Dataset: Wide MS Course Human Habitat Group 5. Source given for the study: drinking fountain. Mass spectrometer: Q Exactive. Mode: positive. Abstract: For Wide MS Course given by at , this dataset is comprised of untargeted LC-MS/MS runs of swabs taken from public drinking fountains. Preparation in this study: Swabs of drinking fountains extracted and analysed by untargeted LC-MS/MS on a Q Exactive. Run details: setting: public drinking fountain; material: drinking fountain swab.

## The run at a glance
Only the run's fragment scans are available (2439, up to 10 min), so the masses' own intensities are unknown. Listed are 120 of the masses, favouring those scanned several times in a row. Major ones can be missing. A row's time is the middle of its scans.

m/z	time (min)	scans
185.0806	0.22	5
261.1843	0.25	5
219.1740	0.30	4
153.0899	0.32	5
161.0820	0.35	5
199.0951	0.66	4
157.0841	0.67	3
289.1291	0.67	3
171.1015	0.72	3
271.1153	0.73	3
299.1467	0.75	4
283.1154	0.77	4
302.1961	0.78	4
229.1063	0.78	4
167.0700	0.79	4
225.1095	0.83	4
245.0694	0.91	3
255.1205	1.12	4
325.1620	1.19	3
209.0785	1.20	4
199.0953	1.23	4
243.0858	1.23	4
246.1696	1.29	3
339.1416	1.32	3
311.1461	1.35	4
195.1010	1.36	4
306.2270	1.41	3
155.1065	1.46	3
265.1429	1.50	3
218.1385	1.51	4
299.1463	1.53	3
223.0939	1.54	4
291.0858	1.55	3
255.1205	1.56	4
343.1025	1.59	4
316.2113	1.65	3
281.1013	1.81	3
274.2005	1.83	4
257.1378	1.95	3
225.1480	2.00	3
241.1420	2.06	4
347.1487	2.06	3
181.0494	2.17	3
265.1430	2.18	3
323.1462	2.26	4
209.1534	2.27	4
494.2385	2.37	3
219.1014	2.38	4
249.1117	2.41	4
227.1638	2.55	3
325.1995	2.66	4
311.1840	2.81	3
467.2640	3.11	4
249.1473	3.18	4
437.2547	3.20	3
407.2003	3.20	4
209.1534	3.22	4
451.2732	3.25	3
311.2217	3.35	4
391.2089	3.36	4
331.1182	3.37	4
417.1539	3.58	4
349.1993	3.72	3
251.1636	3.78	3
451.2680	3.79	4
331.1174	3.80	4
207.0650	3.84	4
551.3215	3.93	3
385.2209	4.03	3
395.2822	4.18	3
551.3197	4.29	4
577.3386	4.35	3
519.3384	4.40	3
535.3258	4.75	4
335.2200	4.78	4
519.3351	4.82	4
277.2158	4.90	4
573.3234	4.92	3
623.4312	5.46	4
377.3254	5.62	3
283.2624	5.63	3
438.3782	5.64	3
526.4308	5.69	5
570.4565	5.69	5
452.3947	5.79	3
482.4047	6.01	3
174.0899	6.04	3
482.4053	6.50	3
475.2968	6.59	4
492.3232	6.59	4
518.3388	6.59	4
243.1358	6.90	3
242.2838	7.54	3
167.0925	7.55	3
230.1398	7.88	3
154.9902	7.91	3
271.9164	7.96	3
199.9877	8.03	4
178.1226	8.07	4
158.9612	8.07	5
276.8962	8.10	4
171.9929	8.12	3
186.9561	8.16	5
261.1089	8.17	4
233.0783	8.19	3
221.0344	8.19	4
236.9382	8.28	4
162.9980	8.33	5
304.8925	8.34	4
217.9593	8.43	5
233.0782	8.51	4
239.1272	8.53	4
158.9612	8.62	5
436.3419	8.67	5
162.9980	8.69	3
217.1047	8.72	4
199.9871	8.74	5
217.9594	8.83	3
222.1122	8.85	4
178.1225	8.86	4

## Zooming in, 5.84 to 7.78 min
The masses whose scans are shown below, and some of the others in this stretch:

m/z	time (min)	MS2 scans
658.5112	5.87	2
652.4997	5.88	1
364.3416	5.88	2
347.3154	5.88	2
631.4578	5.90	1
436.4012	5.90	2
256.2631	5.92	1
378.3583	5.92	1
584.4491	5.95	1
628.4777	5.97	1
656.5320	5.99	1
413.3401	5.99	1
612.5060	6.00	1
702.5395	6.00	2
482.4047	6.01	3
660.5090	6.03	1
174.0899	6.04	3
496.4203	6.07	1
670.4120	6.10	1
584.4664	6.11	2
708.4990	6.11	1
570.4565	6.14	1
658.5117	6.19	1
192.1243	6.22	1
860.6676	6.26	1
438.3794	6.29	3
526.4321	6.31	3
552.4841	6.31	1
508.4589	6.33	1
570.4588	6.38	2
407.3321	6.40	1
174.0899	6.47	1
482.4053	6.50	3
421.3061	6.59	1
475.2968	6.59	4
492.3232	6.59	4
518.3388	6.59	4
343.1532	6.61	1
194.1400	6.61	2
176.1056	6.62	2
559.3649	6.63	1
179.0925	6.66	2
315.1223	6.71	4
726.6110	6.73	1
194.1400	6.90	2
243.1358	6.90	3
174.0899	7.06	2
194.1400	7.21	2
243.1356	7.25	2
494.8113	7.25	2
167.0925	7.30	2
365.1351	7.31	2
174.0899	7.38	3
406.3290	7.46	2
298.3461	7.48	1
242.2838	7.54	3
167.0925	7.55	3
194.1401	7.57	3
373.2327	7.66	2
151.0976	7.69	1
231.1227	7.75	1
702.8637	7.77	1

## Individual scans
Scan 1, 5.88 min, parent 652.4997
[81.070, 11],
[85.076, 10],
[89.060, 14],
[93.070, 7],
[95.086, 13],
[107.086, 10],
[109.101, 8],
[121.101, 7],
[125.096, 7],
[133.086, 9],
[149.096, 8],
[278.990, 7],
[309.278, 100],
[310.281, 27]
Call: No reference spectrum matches. No confident formula. By mass alone: 109.101 C8H13+, 107.086 C8H11+, 95.086 C7H11+, 93.070 C7H9+, 89.060 C4H9O2+, 85.076 C4H9N2+, 81.070 C6H9+.

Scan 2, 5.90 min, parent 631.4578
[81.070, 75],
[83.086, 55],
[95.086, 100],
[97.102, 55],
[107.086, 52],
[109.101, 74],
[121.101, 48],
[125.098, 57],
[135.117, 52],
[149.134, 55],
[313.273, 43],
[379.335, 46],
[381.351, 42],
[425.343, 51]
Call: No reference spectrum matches. Tentative formulas, best first: C38H63O7+ 0.26. By mass alone: 135.117 C10H15+, 109.101 C8H13+, 107.086 C8H11+, 97.102 C7H13+, 95.086 C7H11+, 83.086 C6H11+, 81.070 C6H9+.

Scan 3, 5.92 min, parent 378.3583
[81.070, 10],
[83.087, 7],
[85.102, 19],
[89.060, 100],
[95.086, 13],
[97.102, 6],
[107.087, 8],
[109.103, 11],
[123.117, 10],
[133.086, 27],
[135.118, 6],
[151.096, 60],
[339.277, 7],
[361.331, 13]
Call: Tentatively 2-[2-(2-pentadecoxyethoxy)ethoxy]ethanol, CCCCCCCCCCCCCCCOCCOCCOCCO or a related isomer (C21H44O4, [M+NH4]+). Confidence 0.62.
Peak assignments: 361.331 C21H45O4+ (NH3 lost); 151.096 C6H15O4+; 123.117 C9H15+; 95.086 C7H11+; 85.102 C6H13+; 81.070 C6H9+

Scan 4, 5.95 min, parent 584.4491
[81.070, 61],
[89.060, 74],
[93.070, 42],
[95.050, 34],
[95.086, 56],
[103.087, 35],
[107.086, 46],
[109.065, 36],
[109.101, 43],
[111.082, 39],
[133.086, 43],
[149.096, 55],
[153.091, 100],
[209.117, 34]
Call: Likely formula C33H58O7 ([M+NH4]+, ion C33H62NO7+). Confidence 0.83.
Peak assignments: 209.117 C12H17O3+; 109.101 C8H13+; 109.065 C7H9O+; 107.086 C8H11+; 95.086 C7H11+; 95.050 C6H7O+; 93.070 C7H9+; 81.070 C6H9+

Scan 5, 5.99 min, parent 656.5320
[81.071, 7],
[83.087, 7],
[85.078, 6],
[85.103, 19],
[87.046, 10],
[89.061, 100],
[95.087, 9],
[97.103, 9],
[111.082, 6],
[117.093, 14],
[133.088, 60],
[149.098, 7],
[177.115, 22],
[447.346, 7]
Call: The ion is C34H74NO10+. This scan alone may not settle the call. Much of the strong signal is not assigned to this ion.

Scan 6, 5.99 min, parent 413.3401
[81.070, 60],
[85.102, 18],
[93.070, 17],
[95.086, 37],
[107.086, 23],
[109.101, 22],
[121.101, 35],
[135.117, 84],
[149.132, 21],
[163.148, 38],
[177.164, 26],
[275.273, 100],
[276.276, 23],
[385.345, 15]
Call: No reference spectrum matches. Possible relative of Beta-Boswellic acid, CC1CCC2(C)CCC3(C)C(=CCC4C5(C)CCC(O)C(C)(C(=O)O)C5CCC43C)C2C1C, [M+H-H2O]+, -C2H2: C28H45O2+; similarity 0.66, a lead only. Tentative formulas, best first: C28H45O2+ 0.84. Under C28H45O2+: assigned product ions: 385.345 C27H45O+, 275.273 C20H35+, 177.164 C13H21+, 163.148 C12H19+, 149.132 C11H17+, 135.117 C10H15+, 109.101 C8H13+, 107.086 C8H11+, 95.086 C7H11+, 93.070 C7H9+, 85.102 C6H13+, 81.070 C6H9+. Mass differences fit CO to 385.345.

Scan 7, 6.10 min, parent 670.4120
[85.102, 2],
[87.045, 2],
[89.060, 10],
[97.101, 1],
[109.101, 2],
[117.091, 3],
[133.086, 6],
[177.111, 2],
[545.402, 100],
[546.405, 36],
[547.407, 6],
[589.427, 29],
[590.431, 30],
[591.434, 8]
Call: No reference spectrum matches. No confident formula. By mass alone: 89.060 C4H9O2+.

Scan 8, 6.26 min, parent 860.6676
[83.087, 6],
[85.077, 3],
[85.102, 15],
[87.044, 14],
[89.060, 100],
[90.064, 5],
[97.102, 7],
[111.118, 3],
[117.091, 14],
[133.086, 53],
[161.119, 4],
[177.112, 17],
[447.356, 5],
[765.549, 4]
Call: Tentatively CCCCCCCCCCCCCCCCCCOCCOCCOCCOCCOCCOCCOCCOCCOCCOCCOCCOCCOCCO or a related isomer (C44H90O14, [M+NH4]+). Confidence 0.59.
Peak assignments: 177.112 C8H17O4+; 117.091 C6H13O2+; 97.102 C7H13+; 89.060 C4H9O2+; 87.044 C4H7O2+

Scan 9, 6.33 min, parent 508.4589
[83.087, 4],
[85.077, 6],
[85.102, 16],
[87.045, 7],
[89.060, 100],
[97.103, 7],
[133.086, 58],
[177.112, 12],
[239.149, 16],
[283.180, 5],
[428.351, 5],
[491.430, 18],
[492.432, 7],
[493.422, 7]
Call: Tentatively 2-[2-[2-[2-(2-octadecoxyethoxy)ethoxy]ethoxy]ethoxy]ethanol, CCCCCCCCCCCCCCCCCCOCCOCCOCCOCCOCCO or a related isomer (C28H58O6, [M+NH4]+). Confidence 0.58.
Peak assignments: 491.430 C28H59O6+ (NH3 lost); 239.149 C10H23O6+; 85.102 C6H13+

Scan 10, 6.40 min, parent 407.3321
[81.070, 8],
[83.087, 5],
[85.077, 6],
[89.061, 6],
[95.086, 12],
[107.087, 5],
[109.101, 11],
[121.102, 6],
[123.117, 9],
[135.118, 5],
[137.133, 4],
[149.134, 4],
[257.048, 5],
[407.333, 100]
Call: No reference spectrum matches. No confident formula. By mass alone: 123.117 C9H15+, 109.101 C8H13+, 95.086 C7H11+, 81.070 C6H9+.

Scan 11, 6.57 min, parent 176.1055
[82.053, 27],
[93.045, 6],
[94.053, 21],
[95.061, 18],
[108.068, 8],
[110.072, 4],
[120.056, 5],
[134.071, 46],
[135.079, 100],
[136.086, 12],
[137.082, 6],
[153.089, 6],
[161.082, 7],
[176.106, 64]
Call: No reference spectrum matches. No confident formula. By mass alone: 137.082 C6H9N4+, 134.071 C7H8N3+, 120.056 C6H6N3+.

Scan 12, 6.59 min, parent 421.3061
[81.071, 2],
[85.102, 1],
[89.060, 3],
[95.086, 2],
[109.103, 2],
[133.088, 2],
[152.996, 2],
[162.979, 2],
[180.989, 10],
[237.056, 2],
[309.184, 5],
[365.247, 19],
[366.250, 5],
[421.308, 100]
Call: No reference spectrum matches. No confident formula. By mass alone: 95.086 C7H11+, 89.060 C4H9O2+.

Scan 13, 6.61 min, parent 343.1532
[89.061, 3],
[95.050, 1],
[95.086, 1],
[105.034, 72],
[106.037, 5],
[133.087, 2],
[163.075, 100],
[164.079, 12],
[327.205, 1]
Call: [M+H]+ of C20H22O5; probably Di(propylene glycol) dibenzoate, CC(COCC(C)OC(=O)c1ccccc1)OC(=O)c1ccccc1 or a near isomer. Confidence 0.84.
Peak assignments: 163.075 C10H11O2+; 105.034 C7H5O+
Chance of each structure for C20H22O5 [M+H]+: Di(propylene glycol) dibenzoate, CC(COCC(C)OC(=O)c1ccccc1)OC(=O)c1ccccc1, p=31%; 2-(2-benzoyloxypropoxy)propyl benzoate, CC(COC(=O)c1ccccc1)OCC(C)OC(=O)c1ccccc1, p=11%; 3-(3-benzoyloxypropoxy)propyl benzoate, O=C(OCCCOCCCOC(=O)c1ccccc1)c1ccccc1, p=10%; 2-(1-benzoyloxypropan-2-yloxy)propyl benzoate, CC(COC(=O)c1ccccc1)OC(C)COC(=O)c1ccccc1, p=9%; other, p=39%

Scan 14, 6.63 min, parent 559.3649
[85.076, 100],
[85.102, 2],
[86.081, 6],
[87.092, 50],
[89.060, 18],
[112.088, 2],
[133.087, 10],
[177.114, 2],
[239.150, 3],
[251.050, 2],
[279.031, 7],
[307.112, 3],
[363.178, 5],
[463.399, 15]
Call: Tentative composition C32H52N2O4P+. This ion alone may not settle the call. Confidence 0.69.
Peak assignments: 87.092 C4H11N2+; 85.076 C4H9N2+

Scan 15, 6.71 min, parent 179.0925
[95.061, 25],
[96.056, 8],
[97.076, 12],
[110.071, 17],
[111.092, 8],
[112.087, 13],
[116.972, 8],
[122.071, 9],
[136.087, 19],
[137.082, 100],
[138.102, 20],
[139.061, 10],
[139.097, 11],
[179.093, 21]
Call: Likely formula C8H10N4O ([M+H]+, ion C8H11N4O+). Confidence 0.83.
Peak assignments: 179.093 C8H11N4O+ (precursor); 139.061 C5H7N4O+ (C3H4 lost); 137.082 C6H9N4+ (C2H2O lost); 136.087 C7H10N3+ (HNCO lost); 122.071 C6H8N3+ (C2H3NO lost); 112.087 C5H10N3+ (C3HNO lost); 111.092 C6H11N2+ (C2N2O lost); 110.071 C5H8N3+ (C3H3NO lost); 97.076 C5H9N2+ (C3H2N2O lost); 96.056 C4H6N3+ (C4H5NO lost); 95.061 C5H7N2+ (C3H4N2O lost)

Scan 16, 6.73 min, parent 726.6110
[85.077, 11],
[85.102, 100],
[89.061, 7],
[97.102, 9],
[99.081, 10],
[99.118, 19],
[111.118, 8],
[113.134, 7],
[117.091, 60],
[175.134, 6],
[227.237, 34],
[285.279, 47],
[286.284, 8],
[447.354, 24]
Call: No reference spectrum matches. No confident formula. By mass alone: 117.091 C6H13O2+, 85.102 C6H13+.

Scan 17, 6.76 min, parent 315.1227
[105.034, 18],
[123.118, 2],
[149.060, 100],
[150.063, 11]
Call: Tentatively Diethylene glycol dibenzoate, O=C(OCCOCCOC(=O)c1ccccc1)c1ccccc1 (C18H18O5, [M+H]+). Confidence 0.57.
Peak assignments: 149.060 C9H9O2+; 105.034 C7H5O+
Chance of each structure for C18H18O5 [M+H]+: Diethylene glycol dibenzoate, O=C(OCCOCCOC(=O)c1ccccc1)c1ccccc1, p=57%; other, p=43%

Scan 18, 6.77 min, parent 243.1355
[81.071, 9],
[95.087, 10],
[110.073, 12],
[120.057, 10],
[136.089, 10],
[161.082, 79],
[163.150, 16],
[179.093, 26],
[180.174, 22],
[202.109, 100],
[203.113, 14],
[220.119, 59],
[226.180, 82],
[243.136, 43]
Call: The ion is C12H15N6+. This ion alone may not settle the call. Much of the strong signal is not assigned to this ion.

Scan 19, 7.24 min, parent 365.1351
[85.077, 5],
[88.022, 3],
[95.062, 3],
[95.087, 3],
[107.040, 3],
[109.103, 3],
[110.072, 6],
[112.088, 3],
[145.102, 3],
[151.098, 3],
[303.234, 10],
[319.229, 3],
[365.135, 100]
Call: Tentative composition C20H22NaO5+. This ion alone may not settle the call.

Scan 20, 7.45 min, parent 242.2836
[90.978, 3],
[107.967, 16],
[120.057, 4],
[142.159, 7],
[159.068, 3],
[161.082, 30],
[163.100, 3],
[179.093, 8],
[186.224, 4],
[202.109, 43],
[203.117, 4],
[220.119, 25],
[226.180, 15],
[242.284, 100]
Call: Tentative composition C16H36N+. Much of the strong signal is not assigned to this ion.

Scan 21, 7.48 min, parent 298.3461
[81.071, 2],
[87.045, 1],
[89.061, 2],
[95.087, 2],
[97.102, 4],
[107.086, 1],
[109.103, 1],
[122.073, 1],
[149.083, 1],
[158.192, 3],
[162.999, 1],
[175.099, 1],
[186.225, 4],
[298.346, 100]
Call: Tentative composition C20H44N+.

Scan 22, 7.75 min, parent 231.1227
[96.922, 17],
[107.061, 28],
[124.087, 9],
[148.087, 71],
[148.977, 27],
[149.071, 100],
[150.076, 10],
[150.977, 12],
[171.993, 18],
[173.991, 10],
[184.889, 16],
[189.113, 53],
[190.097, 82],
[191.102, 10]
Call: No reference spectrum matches. Tentative formulas, best first: C12H15N4O+ 0.76. The first would be C12H14N4O as [M+H]+. Under C12H15N4O+: assigned product ions: 190.097 C10H12N3O+, 189.113 C10H13N4+, 149.071 C8H9N2O+, 148.087 C8H10N3+, 124.087 C6H10N3+, 107.061 C6H7N2+. Mass differences fit C2H2O to 189.113.

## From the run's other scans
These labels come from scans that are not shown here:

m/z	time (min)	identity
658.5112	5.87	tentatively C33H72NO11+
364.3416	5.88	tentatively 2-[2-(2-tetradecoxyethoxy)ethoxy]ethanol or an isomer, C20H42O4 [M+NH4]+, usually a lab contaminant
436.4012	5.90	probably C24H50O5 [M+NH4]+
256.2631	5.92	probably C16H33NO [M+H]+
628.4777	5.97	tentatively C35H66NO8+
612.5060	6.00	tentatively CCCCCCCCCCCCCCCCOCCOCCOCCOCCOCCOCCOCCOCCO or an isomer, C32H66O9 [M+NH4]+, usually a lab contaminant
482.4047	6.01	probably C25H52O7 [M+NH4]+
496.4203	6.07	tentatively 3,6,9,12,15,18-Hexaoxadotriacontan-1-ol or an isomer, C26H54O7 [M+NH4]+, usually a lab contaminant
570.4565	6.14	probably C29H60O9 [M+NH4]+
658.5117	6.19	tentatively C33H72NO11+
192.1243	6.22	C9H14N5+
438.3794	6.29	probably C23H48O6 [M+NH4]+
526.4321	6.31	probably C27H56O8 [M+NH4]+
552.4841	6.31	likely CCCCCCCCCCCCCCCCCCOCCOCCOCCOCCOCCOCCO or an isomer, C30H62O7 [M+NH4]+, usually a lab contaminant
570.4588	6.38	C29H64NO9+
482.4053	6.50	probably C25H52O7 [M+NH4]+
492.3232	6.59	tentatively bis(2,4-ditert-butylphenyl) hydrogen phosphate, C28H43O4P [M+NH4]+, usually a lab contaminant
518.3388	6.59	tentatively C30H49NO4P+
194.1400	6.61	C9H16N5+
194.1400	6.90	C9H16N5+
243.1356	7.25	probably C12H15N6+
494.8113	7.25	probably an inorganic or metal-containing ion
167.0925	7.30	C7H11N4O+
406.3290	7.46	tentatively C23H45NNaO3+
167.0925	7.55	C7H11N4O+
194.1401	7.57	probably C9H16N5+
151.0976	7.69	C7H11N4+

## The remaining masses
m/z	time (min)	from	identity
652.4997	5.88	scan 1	no label
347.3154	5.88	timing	probably [M+H]+ of the molecule that gives 364.3416 (tentatively 2-[2-(2-tetradecoxyethoxy)ethoxy]ethanol or an isomer), usually a lab contaminant
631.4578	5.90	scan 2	no label
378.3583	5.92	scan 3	tentatively 2-[2-(2-pentadecoxyethoxy)ethoxy]ethanol or an isomer, C21H44O4 [M+NH4]+, usually a lab contaminant
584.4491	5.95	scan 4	probably C33H58O7 [M+NH4]+
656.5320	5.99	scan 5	probably C34H74NO10+ (the spectrum may be mixed)
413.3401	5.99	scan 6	no label
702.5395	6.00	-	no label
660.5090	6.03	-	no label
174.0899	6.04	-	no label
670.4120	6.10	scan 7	no label
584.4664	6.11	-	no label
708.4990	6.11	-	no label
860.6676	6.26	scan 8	tentatively CCCCCCCCCCCCCCCCCCOCCOCCOCCOCCOCCOCCOCCOCCOCCOCCOCCOCCOCCO or an isomer, C44H90O14 [M+NH4]+, usually a lab contaminant
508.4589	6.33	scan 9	tentatively 2-[2-[2-[2-(2-octadecoxyethoxy)ethoxy]ethoxy]ethoxy]ethanol or an isomer, C28H58O6 [M+NH4]+, usually a lab contaminant
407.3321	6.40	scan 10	no label
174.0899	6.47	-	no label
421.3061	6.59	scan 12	no label
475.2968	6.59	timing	probably [M+H]+ of the molecule that gives 492.3232 (C28H43O4P), usually a lab contaminant
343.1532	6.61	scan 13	likely Di(propylene glycol) dibenzoate or an isomer, C20H22O5 [M+H]+, usually a lab contaminant
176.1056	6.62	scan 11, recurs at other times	no label (perhaps background, or a peak's tail)
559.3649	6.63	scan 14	tentatively C32H52N2O4P+
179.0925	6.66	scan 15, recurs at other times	probably C8H10N4O [M+H]+ (perhaps background, or a peak's tail)
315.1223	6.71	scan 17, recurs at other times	tentatively Diethylene glycol dibenzoate, C18H18O5 [M+H]+, usually a lab contaminant (perhaps background, or a peak's tail)
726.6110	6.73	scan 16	no label
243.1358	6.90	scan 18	probably C12H15N6+ (the spectrum may be mixed)
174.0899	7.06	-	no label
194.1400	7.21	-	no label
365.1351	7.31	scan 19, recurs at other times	tentatively C20H22NaO5+ (perhaps background, or a peak's tail)
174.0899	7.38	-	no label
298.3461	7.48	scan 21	tentatively C20H44N+
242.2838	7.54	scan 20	tentatively C16H36N+ (the spectrum may be mixed)
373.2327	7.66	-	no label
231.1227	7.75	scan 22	no label
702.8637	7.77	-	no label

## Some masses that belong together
- At 5.88 min, 2 masses probably come from one molecule, tentatively 2-[2-(2-tetradecoxyethoxy)ethoxy]ethanol or an isomer (C20H42O4), usually a lab contaminant: 364.3416 [M+NH4]+ and 347.3154 [M+H]+.
- At 6.59 min, 2 masses probably come from one molecule, tentatively bis(2,4-ditert-butylphenyl) hydrogen phosphate (C28H43O4P), usually a lab contaminant: 492.3232 [M+NH4]+ and 475.2968 [M+H]+.